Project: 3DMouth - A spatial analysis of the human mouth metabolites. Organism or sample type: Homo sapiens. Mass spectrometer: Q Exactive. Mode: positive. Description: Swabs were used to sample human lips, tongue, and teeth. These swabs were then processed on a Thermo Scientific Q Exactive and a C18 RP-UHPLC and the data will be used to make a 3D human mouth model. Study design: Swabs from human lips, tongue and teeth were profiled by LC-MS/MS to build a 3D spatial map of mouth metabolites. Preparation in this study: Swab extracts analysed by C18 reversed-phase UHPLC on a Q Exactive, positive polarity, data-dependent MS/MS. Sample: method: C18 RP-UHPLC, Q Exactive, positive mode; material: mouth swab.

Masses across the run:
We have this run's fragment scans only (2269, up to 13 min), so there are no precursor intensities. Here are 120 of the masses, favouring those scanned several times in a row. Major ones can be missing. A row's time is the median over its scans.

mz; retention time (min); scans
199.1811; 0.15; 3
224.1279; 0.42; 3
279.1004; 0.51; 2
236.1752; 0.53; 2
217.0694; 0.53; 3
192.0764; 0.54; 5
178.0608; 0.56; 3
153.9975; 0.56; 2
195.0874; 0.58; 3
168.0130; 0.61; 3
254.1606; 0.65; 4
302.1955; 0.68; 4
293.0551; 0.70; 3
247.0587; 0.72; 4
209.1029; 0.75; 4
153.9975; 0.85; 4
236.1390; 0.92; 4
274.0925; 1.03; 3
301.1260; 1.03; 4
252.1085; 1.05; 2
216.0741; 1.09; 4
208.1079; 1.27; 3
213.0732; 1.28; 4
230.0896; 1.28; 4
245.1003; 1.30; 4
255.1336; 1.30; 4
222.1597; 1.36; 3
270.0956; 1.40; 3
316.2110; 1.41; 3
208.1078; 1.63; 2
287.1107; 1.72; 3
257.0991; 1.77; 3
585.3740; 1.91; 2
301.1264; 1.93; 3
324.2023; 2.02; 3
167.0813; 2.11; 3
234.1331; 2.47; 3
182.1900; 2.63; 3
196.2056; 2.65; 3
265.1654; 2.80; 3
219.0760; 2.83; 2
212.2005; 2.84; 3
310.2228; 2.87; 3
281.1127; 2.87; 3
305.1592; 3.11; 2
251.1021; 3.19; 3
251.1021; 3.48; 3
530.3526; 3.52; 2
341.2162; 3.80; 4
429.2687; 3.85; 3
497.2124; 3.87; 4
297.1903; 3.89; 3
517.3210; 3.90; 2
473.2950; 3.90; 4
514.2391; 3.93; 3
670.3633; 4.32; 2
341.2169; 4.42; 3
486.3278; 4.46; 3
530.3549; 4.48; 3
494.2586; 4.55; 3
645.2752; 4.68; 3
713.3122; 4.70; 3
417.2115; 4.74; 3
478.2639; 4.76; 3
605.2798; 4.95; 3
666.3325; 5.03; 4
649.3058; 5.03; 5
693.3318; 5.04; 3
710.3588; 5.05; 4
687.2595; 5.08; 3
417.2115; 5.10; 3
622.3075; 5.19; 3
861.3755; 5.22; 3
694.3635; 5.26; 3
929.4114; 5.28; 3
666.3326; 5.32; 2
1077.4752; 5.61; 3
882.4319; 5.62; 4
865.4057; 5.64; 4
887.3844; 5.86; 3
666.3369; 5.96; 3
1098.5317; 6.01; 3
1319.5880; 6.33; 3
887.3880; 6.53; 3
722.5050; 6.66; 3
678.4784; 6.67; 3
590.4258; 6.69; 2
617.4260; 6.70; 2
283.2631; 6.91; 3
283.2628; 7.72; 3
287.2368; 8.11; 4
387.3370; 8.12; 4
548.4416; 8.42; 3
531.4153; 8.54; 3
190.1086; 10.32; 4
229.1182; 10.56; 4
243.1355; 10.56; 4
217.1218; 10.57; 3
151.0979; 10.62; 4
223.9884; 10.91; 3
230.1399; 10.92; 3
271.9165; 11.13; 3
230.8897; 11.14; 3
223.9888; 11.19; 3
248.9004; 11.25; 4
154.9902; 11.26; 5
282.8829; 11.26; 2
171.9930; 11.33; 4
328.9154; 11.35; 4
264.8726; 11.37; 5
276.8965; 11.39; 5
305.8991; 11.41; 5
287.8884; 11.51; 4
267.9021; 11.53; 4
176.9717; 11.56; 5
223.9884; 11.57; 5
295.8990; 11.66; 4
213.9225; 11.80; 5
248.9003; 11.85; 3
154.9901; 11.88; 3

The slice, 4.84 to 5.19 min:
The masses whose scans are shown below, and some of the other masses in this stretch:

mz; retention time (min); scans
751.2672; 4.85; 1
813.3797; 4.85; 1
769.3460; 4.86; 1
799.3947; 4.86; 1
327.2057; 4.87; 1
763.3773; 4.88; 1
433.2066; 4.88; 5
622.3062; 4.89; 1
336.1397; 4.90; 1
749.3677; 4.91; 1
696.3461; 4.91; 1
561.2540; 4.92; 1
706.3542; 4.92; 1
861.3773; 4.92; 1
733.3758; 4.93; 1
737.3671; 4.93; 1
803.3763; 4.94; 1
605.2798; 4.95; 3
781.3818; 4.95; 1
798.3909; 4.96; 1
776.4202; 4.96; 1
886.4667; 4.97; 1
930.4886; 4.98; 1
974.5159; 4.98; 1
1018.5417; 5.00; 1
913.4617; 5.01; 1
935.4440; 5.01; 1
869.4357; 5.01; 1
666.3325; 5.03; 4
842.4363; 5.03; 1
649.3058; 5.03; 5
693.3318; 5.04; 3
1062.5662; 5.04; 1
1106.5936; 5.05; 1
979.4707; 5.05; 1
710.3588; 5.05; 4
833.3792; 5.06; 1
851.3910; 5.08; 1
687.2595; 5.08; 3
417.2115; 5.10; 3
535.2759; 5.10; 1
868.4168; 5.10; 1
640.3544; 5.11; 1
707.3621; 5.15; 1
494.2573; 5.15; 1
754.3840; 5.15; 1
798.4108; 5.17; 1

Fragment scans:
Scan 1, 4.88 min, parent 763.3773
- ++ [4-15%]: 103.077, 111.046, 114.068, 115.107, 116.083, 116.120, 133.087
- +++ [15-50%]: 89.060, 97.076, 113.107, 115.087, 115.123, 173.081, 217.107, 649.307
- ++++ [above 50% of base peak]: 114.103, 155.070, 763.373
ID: Fragments with one fitting formula: 116.120 C5H14N3+, 115.123 C6H15N2+, 115.087 C5H11N2O+, 113.107 C6H13N2+, 111.046 C6H7O2+, 97.076 C5H9N2+, 89.060 C4H9O2+. No confident formula. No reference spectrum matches.

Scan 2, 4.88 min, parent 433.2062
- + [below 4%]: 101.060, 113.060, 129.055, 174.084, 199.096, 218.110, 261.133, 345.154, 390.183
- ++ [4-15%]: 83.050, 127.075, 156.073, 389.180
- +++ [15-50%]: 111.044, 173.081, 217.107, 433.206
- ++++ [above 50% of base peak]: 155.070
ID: [M+H]+ of C20H32O10; best candidate, uncertain: 1,4,7,14,17,20-hexaoxacyclohexacosane-8,13,21,26-tetrone, O=C1CCCCC(=O)OCCOCCOC(=O)CCCCC(=O)OCCOCCO1. Confidence 0.67. Class: Carboxylic acids and derivatives.
Annotated peaks: 83.050: C5H7O+ | 111.044: C6H7O2+ | 127.075: C7H11O2+ | 173.081: C8H13O4+ | 217.107: C10H17O5+ | 389.180: C18H29O9+ loss of C2H4O | 433.206: C20H33O10+ precursor
Possible structures for C20H32O10 [M+H]+ (probability): 1,4,7,14,17,20-hexaoxacyclohexacosane-8,13,21,26-tetrone, O=C1CCCCC(=O)OCCOCCOC(=O)CCCCC(=O)OCCOCCO1 0.67 | none of these 0.33

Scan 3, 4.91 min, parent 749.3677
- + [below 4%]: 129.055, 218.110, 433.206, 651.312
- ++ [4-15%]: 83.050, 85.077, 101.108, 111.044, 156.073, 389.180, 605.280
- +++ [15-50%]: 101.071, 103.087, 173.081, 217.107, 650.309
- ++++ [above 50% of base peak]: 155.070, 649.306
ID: Fragments with one fitting formula: 103.087 C4H11N2O+, 101.071 C4H9N2O+. No confident formula. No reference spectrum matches.

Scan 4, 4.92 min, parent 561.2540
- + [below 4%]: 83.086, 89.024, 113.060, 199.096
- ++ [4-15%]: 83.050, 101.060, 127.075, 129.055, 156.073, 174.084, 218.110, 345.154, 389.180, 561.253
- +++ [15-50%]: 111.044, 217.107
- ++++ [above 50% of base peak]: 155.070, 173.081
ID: Best ion formula, uncertain: C26H41O13+. This ion alone may not settle the call. Confidence 0.75.
Annotated peaks: 83.050: C5H7O+ | 101.060: C5H9O2+ | 111.044: C6H7O2+ | 127.075: C7H11O2+ | 129.055: C6H9O3+ | 173.081: C8H13O4+ | 217.107: C10H17O5+ | 345.154: C16H25O8+ | 389.180: C18H29O9+ | 561.253: C26H41O13+ precursor

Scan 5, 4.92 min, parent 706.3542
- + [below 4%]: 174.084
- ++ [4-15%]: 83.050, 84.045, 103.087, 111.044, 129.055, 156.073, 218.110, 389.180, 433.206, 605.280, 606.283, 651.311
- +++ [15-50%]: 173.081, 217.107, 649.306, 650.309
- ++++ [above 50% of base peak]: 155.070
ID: Fragments with one fitting formula: 103.087 C4H11N2O+, 84.045 C4H6NO+. No confident formula. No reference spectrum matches.

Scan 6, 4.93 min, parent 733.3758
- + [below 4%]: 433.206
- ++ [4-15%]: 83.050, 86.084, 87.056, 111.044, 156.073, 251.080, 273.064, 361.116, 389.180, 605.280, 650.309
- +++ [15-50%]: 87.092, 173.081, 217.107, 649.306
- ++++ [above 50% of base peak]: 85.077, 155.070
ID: Fragments with one fitting formula: 87.092 C4H11N2+, 87.056 C3H7N2O+, 85.077 C4H9N2+. No confident formula. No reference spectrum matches.

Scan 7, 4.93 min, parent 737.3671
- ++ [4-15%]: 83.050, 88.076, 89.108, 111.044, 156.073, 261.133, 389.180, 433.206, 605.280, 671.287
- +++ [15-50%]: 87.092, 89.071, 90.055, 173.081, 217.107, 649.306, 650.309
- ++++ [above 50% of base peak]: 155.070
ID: Fragments with one fitting formula: 90.055 C3H8NO2+, 89.108 C4H13N2+, 89.071 C3H9N2O+, 88.076 C4H10NO+, 87.092 C4H11N2+. No confident formula. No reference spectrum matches.

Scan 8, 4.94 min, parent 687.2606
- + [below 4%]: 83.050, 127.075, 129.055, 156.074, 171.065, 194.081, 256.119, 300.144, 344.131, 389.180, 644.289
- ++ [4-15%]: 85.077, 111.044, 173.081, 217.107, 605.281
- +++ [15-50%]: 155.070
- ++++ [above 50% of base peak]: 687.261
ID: C30H48KO15+; most likely C30H48O15 as [M+K]+. No structure assigned. Confidence 0.86. Class: Carboxylic acids and derivatives. This ion alone may not settle the call.
Annotated peaks: 83.050: C5H7O+ | 111.044: C6H7O2+ | 127.075: C7H11O2+ | 129.055: C6H9O3+ | 171.065: C8H11O4+ | 173.081: C8H13O4+ | 217.107: C10H17O5+ | 389.180: C18H29O9+ | 605.281: C28H45O14+ loss of C2H3KO | 687.261: C30H48KO15+ precursor

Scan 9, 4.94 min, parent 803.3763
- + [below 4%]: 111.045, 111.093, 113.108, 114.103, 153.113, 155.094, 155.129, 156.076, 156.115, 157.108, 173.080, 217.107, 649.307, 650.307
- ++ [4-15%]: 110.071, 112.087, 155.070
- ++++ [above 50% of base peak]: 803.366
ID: Fragments with one fitting formula: 113.108 C6H13N2+, 111.093 C6H11N2+, 111.045 C6H7O2+. No confident formula. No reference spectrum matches.

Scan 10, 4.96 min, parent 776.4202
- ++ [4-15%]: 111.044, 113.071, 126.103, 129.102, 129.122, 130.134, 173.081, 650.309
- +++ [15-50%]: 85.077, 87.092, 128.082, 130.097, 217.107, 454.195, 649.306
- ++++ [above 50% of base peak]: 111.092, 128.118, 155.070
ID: Fragments with one fitting formula: 130.134 C6H16N3+, 87.092 C4H11N2+, 85.077 C4H9N2+. No confident formula. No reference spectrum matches.

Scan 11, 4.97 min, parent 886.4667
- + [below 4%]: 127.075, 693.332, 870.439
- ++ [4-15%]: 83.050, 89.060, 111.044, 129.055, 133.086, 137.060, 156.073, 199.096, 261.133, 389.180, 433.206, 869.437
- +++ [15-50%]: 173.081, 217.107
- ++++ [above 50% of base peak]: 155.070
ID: Best ion formula, uncertain: C40H72NO20+. Confidence 0.84.
Annotated peaks: 83.050: C5H7O+ | 89.060: C4H9O2+ | 111.044: C6H7O2+ | 129.055: C6H9O3+ | 137.060: C8H9O2+ | 173.081: C8H13O4+ | 199.096: C10H15O4+ | 217.107: C10H17O5+ | 261.133: C12H21O6+ | 389.180: C18H29O9+ | 869.437: C40H69O20+ loss of NH3

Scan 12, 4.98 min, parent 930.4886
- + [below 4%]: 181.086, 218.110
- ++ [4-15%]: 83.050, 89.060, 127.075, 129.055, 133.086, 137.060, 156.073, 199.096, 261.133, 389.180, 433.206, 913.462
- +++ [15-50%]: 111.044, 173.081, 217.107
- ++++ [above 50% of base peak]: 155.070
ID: Best ion formula, uncertain: C42H76NO21+. Confidence 0.58.
Annotated peaks: 83.050: C5H7O+ | 89.060: C4H9O2+ | 111.044: C6H7O2+ | 127.075: C7H11O2+ | 129.055: C6H9O3+ | 137.060: C8H9O2+ | 173.081: C8H13O4+ | 199.096: C10H15O4+ | 217.107: C10H17O5+ | 261.133: C12H21O6+ | 389.180: C18H29O9+ | 433.206: C20H33O10+ | 913.462: C42H73O21+ loss of NH3

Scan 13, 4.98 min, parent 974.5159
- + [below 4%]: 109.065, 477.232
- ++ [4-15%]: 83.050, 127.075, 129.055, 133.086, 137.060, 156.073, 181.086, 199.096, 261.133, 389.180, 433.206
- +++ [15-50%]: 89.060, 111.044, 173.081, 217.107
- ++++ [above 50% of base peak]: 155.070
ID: Best ion formula, uncertain: C44H80NO22+. Confidence 0.85.
Annotated peaks: 83.050: C5H7O+ | 89.060: C4H9O2+ | 111.044: C6H7O2+ | 127.075: C7H11O2+ | 129.055: C6H9O3+ | 137.060: C8H9O2+ | 173.081: C8H13O4+ | 181.086: C10H13O3+ | 199.096: C10H15O4+ | 217.107: C10H17O5+ | 261.133: C12H21O6+ | 389.180: C18H29O9+ | 433.206: C20H33O10+

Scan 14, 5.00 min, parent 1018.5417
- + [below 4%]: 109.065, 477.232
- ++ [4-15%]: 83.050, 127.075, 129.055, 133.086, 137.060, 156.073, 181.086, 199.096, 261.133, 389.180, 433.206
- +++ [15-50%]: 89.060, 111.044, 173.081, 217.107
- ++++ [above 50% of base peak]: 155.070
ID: Best ion formula, uncertain: C46H84NO23+. Confidence 0.58.
Annotated peaks: 83.050: C5H7O+ | 89.060: C4H9O2+ | 111.044: C6H7O2+ | 127.075: C7H11O2+ | 129.055: C6H9O3+ | 137.060: C8H9O2+ | 173.081: C8H13O4+ | 181.086: C10H13O3+ | 199.096: C10H15O4+ | 217.107: C10H17O5+ | 261.133: C12H21O6+ | 389.180: C18H29O9+ | 433.206: C20H33O10+

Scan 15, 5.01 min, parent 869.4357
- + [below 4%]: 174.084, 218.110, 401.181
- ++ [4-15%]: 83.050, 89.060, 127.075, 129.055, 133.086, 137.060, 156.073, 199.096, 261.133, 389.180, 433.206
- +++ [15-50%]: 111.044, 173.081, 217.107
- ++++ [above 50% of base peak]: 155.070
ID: Best ion formula, uncertain: C40H69O20+. This ion alone may not settle the call. Confidence 0.69.
Annotated peaks: 83.050: C5H7O+ | 89.060: C4H9O2+ | 111.044: C6H7O2+ | 127.075: C7H11O2+ | 129.055: C6H9O3+ | 137.060: C8H9O2+ | 173.081: C8H13O4+ | 199.096: C10H15O4+ | 217.107: C10H17O5+ | 261.133: C12H21O6+ | 389.180: C18H29O9+ | 433.206: C20H33O10+

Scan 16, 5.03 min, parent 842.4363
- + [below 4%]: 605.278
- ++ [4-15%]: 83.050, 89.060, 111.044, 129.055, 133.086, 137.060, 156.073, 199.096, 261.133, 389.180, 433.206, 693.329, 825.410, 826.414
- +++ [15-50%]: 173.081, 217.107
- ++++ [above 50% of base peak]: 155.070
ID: Neutral losses: NH3 to 825.410. Fragments with one fitting formula: 89.060 C4H9O2+. No confident formula. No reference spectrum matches.

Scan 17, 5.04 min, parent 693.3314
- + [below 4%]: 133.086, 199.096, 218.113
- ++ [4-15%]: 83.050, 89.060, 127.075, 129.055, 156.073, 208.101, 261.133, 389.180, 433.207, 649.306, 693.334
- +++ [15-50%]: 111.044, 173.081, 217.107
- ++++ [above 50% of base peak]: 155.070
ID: C32H53O16+; most likely C32H52O16 as [M+H]+. No structure assigned. Confidence 0.77.
Annotated peaks: 83.050: C5H7O+ | 89.060: C4H9O2+ | 111.044: C6H7O2+ | 127.075: C7H11O2+ | 129.055: C6H9O3+ | 173.081: C8H13O4+ | 217.107: C10H17O5+ | 261.133: C12H21O6+ | 389.180: C18H29O9+ | 433.207: C20H33O10+ | 649.306: C30H49O15+ loss of C2H4O | 693.334: C32H53O16+ precursor

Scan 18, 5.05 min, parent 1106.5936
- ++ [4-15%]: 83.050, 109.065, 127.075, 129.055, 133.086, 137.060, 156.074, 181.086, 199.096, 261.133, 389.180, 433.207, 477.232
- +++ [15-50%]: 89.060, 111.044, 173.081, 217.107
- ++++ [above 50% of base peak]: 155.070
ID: C50H92NO25+; most likely C50H88O25 as [M+NH4]+. No structure assigned. Confidence 0.77.
Annotated peaks: 83.050: C5H7O+ | 89.060: C4H9O2+ | 109.065: C7H9O+ | 111.044: C6H7O2+ | 127.075: C7H11O2+ | 129.055: C6H9O3+ | 137.060: C8H9O2+ | 173.081: C8H13O4+ | 181.086: C10H13O3+ | 199.096: C10H15O4+ | 217.107: C10H17O5+ | 261.133: C12H21O6+ | 389.180: C18H29O9+ | 433.207: C20H33O10+

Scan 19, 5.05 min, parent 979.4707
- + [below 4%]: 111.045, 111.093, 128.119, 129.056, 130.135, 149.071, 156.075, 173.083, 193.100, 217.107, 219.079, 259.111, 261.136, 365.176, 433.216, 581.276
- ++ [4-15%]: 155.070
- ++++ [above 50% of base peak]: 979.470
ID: Best ion formula, uncertain: C44H76NaO22+. This ion alone may not settle the call. Confidence 0.82.
Annotated peaks: 111.045: C6H7O2+ | 129.056: C6H9O3+ | 173.083: C8H13O4+ | 217.107: C10H17O5+ | 261.136: C12H21O6+ | 979.470: C44H76NaO22+ precursor

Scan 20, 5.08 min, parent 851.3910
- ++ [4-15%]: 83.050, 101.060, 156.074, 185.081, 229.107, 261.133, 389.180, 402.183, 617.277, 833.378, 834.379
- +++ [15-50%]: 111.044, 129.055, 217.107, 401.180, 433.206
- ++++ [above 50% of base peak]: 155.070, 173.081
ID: Best ion formula, uncertain: C39H63O20+. Confidence 0.69.
Annotated peaks: 83.050: C5H7O+ | 101.060: C5H9O2+ | 111.044: C6H7O2+ | 129.055: C6H9O3+ | 173.081: C8H13O4+ | 185.081: C9H13O4+ | 217.107: C10H17O5+ | 229.107: C11H17O5+ | 261.133: C12H21O6+ | 389.180: C18H29O9+ | 401.180: C19H29O9+ | 433.206: C20H33O10+ | 617.277: C29H45O14+ | 833.378: C39H61O19+ loss of H2O

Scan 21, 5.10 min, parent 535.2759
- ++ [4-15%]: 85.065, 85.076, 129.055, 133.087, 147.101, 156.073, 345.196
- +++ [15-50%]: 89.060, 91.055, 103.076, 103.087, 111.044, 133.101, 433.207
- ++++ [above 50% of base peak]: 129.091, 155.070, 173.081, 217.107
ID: Fragments with one fitting formula: 103.087 C4H11N2O+, 91.055 C7H7+, 89.060 C4H9O2+, 85.076 C4H9N2+. No confident formula. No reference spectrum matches.

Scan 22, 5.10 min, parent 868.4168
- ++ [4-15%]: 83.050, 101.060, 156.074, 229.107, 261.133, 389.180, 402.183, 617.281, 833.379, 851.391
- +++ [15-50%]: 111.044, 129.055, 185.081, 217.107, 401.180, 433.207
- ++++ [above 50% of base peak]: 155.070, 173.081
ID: Best ion formula, uncertain: C39H66NO20+. Confidence 0.85.
Annotated peaks: 83.050: C5H7O+ | 101.060: C5H9O2+ | 111.044: C6H7O2+ | 129.055: C6H9O3+ | 173.081: C8H13O4+ | 185.081: C9H13O4+ | 217.107: C10H17O5+ | 229.107: C11H17O5+ | 261.133: C12H21O6+ | 389.180: C18H29O9+ | 401.180: C19H29O9+ | 433.207: C20H33O10+ | 617.281: C29H45O14+ | 833.379: C39H61O19+ loss of H2O + NH3 | 851.391: C39H63O20+ loss of NH3

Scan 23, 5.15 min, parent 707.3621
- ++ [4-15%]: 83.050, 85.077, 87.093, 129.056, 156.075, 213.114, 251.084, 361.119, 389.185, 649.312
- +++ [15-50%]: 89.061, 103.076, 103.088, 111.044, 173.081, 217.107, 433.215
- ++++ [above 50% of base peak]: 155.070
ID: Ion formula C32H55N2O15+; adduct and structure open. This ion alone may not settle the call. Confidence 0.92.
Annotated peaks: 83.050: C5H7O+ | 85.077: C4H9N2+ | 87.093: C4H11N2+ | 89.061: C4H9O2+ | 103.076: C5H11O2+ | 103.088: C4H11N2O+ | 111.044: C6H7O2+ | 129.056: C6H9O3+ | 173.081: C8H13O4+ | 213.114: C11H17O4+ | 217.107: C10H17O5+ | 361.119: C21H17N2O4+ | 649.312: C30H49O15+ loss of C2H6N2

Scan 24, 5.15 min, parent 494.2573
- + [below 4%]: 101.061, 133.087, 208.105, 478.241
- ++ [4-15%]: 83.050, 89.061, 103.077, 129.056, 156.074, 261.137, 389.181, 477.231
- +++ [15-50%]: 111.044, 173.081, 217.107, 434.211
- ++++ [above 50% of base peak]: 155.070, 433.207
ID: C22H40NO11+; most likely C22H36O11 as [M+NH4]+. No structure assigned. Confidence 0.88. Class: Carboxylic acids and derivatives.
Annotated peaks: 83.050: C5H7O+ | 89.061: C4H9O2+ | 103.077: C5H11O2+ | 111.044: C6H7O2+ | 129.056: C6H9O3+ | 173.081: C8H13O4+ | 217.107: C10H17O5+ | 389.181: C18H29O9+ | 433.207: C20H33O10+ loss of C2H7NO | 477.231: C22H37O11+ loss of NH3
Possible structures for C22H36O11 [M+NH4]+ (probability): O=C1CCCCC(=O)OCCOCCOC(=O)CCCCC(=O)OCCOCCOCCO1 (in silico) 0.09 | O=C1CCCCC(=O)OCCOC(=O)CCCCC(=O)OCCOCCOCCOCCO1 (in silico) 0.03 | none of these 0.88

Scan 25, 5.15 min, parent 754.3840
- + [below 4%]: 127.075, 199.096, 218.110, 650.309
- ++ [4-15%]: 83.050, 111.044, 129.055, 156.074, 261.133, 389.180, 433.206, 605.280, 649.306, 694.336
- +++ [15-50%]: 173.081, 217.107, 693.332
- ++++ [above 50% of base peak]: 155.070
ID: C34H60NO17+; most likely C34H56O17 as [M+NH4]+. No structure assigned. Confidence 0.84.
Annotated peaks: 83.050: C5H7O+ | 111.044: C6H7O2+ | 129.055: C6H9O3+ | 173.081: C8H13O4+ | 217.107: C10H17O5+ | 261.133: C12H21O6+ | 389.180: C18H29O9+ | 433.206: C20H33O10+ | 605.280: C28H45O14+ | 649.306: C30H49O15+ | 693.332: C32H53O16+ loss of C2H7NO

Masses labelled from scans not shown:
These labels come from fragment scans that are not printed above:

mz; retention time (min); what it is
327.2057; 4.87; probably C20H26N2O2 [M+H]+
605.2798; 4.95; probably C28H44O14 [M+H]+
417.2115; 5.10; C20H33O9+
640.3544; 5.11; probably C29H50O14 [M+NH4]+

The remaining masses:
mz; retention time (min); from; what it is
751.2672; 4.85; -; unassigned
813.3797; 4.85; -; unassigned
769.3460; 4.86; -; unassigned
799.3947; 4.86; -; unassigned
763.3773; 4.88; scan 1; unassigned
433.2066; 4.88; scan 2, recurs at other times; tentatively 1,4,7,14,17,20-hexaoxacyclohexacosane-8,13,21,26-tetrone, C20H32O10 [M+H]+, usually a lab contaminant (perhaps background, or a peak's tail)
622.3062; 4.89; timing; probably [M+NH4]+ of the molecule that gives 605.2798 (C28H44O14)
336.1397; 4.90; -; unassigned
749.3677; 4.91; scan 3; unassigned
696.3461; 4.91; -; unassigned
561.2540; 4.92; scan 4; tentatively C26H41O13+
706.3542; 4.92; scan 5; unassigned
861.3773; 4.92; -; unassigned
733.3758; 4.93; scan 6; unassigned
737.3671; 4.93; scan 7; unassigned
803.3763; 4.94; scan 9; unassigned
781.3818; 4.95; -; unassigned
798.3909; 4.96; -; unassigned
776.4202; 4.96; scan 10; unassigned
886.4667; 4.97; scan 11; tentatively C40H72NO20+, in a PEG-type series, so probably a contaminant
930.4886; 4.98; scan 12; tentatively C42H76NO21+, in a PEG-type series, so probably a contaminant
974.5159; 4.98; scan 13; tentatively C44H80NO22+, in a PEG-type series, so probably a contaminant
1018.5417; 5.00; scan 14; tentatively C46H84NO23+, in a PEG-type series, so probably a contaminant
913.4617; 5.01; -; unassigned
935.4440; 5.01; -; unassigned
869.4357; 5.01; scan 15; tentatively C40H69O20+
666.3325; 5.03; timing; probably [M+NH4]+ of the molecule that gives 687.2595 (C30H48O15)
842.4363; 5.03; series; probably an ethoxylated polymer, one of a series 44.026 Da apart in neutral mass
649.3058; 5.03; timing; probably [M+H]+ of the molecule that gives 687.2595 (C30H48O15)
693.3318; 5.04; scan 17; probably C32H52O16 [M+H]+
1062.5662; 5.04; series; probably an ethoxylated polymer, one of a series 44.026 Da apart in neutral mass
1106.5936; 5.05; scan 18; probably C50H88O25 [M+NH4]+, in a PEG-type series, so probably a contaminant
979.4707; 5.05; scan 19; tentatively C44H76NaO22+
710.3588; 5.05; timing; probably [M+NH4]+ of the molecule that gives 693.3318 (C32H52O16)
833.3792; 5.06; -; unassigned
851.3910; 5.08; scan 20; tentatively C39H63O20+
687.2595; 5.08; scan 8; probably C30H48O15 [M+K]+
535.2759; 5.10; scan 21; unassigned
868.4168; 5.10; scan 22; tentatively C39H66NO20+
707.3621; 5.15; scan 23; probably C32H55N2O15+
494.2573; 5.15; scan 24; probably C22H36O11 [M+NH4]+
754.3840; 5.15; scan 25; probably C34H56O17 [M+NH4]+, in a PEG-type series, so probably a contaminant
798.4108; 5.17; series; probably an ethoxylated polymer, one of a series 44.026 Da apart in neutral mass

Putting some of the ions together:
- At 4.95 min, 2 masses probably come from one molecule, C28H44O14: 605.2798 [M+H]+ and 622.3062 [M+NH4]+.
- At 5.04 min, 2 masses probably come from one molecule, C32H52O16: 693.3318 [M+H]+ and 710.3588 [M+NH4]+.
- At 5.08 min, 3 masses probably come from one molecule, C30H48O15: 687.2595 [M+K]+, 649.3058 [M+H]+ and 666.3325 [M+NH4]+.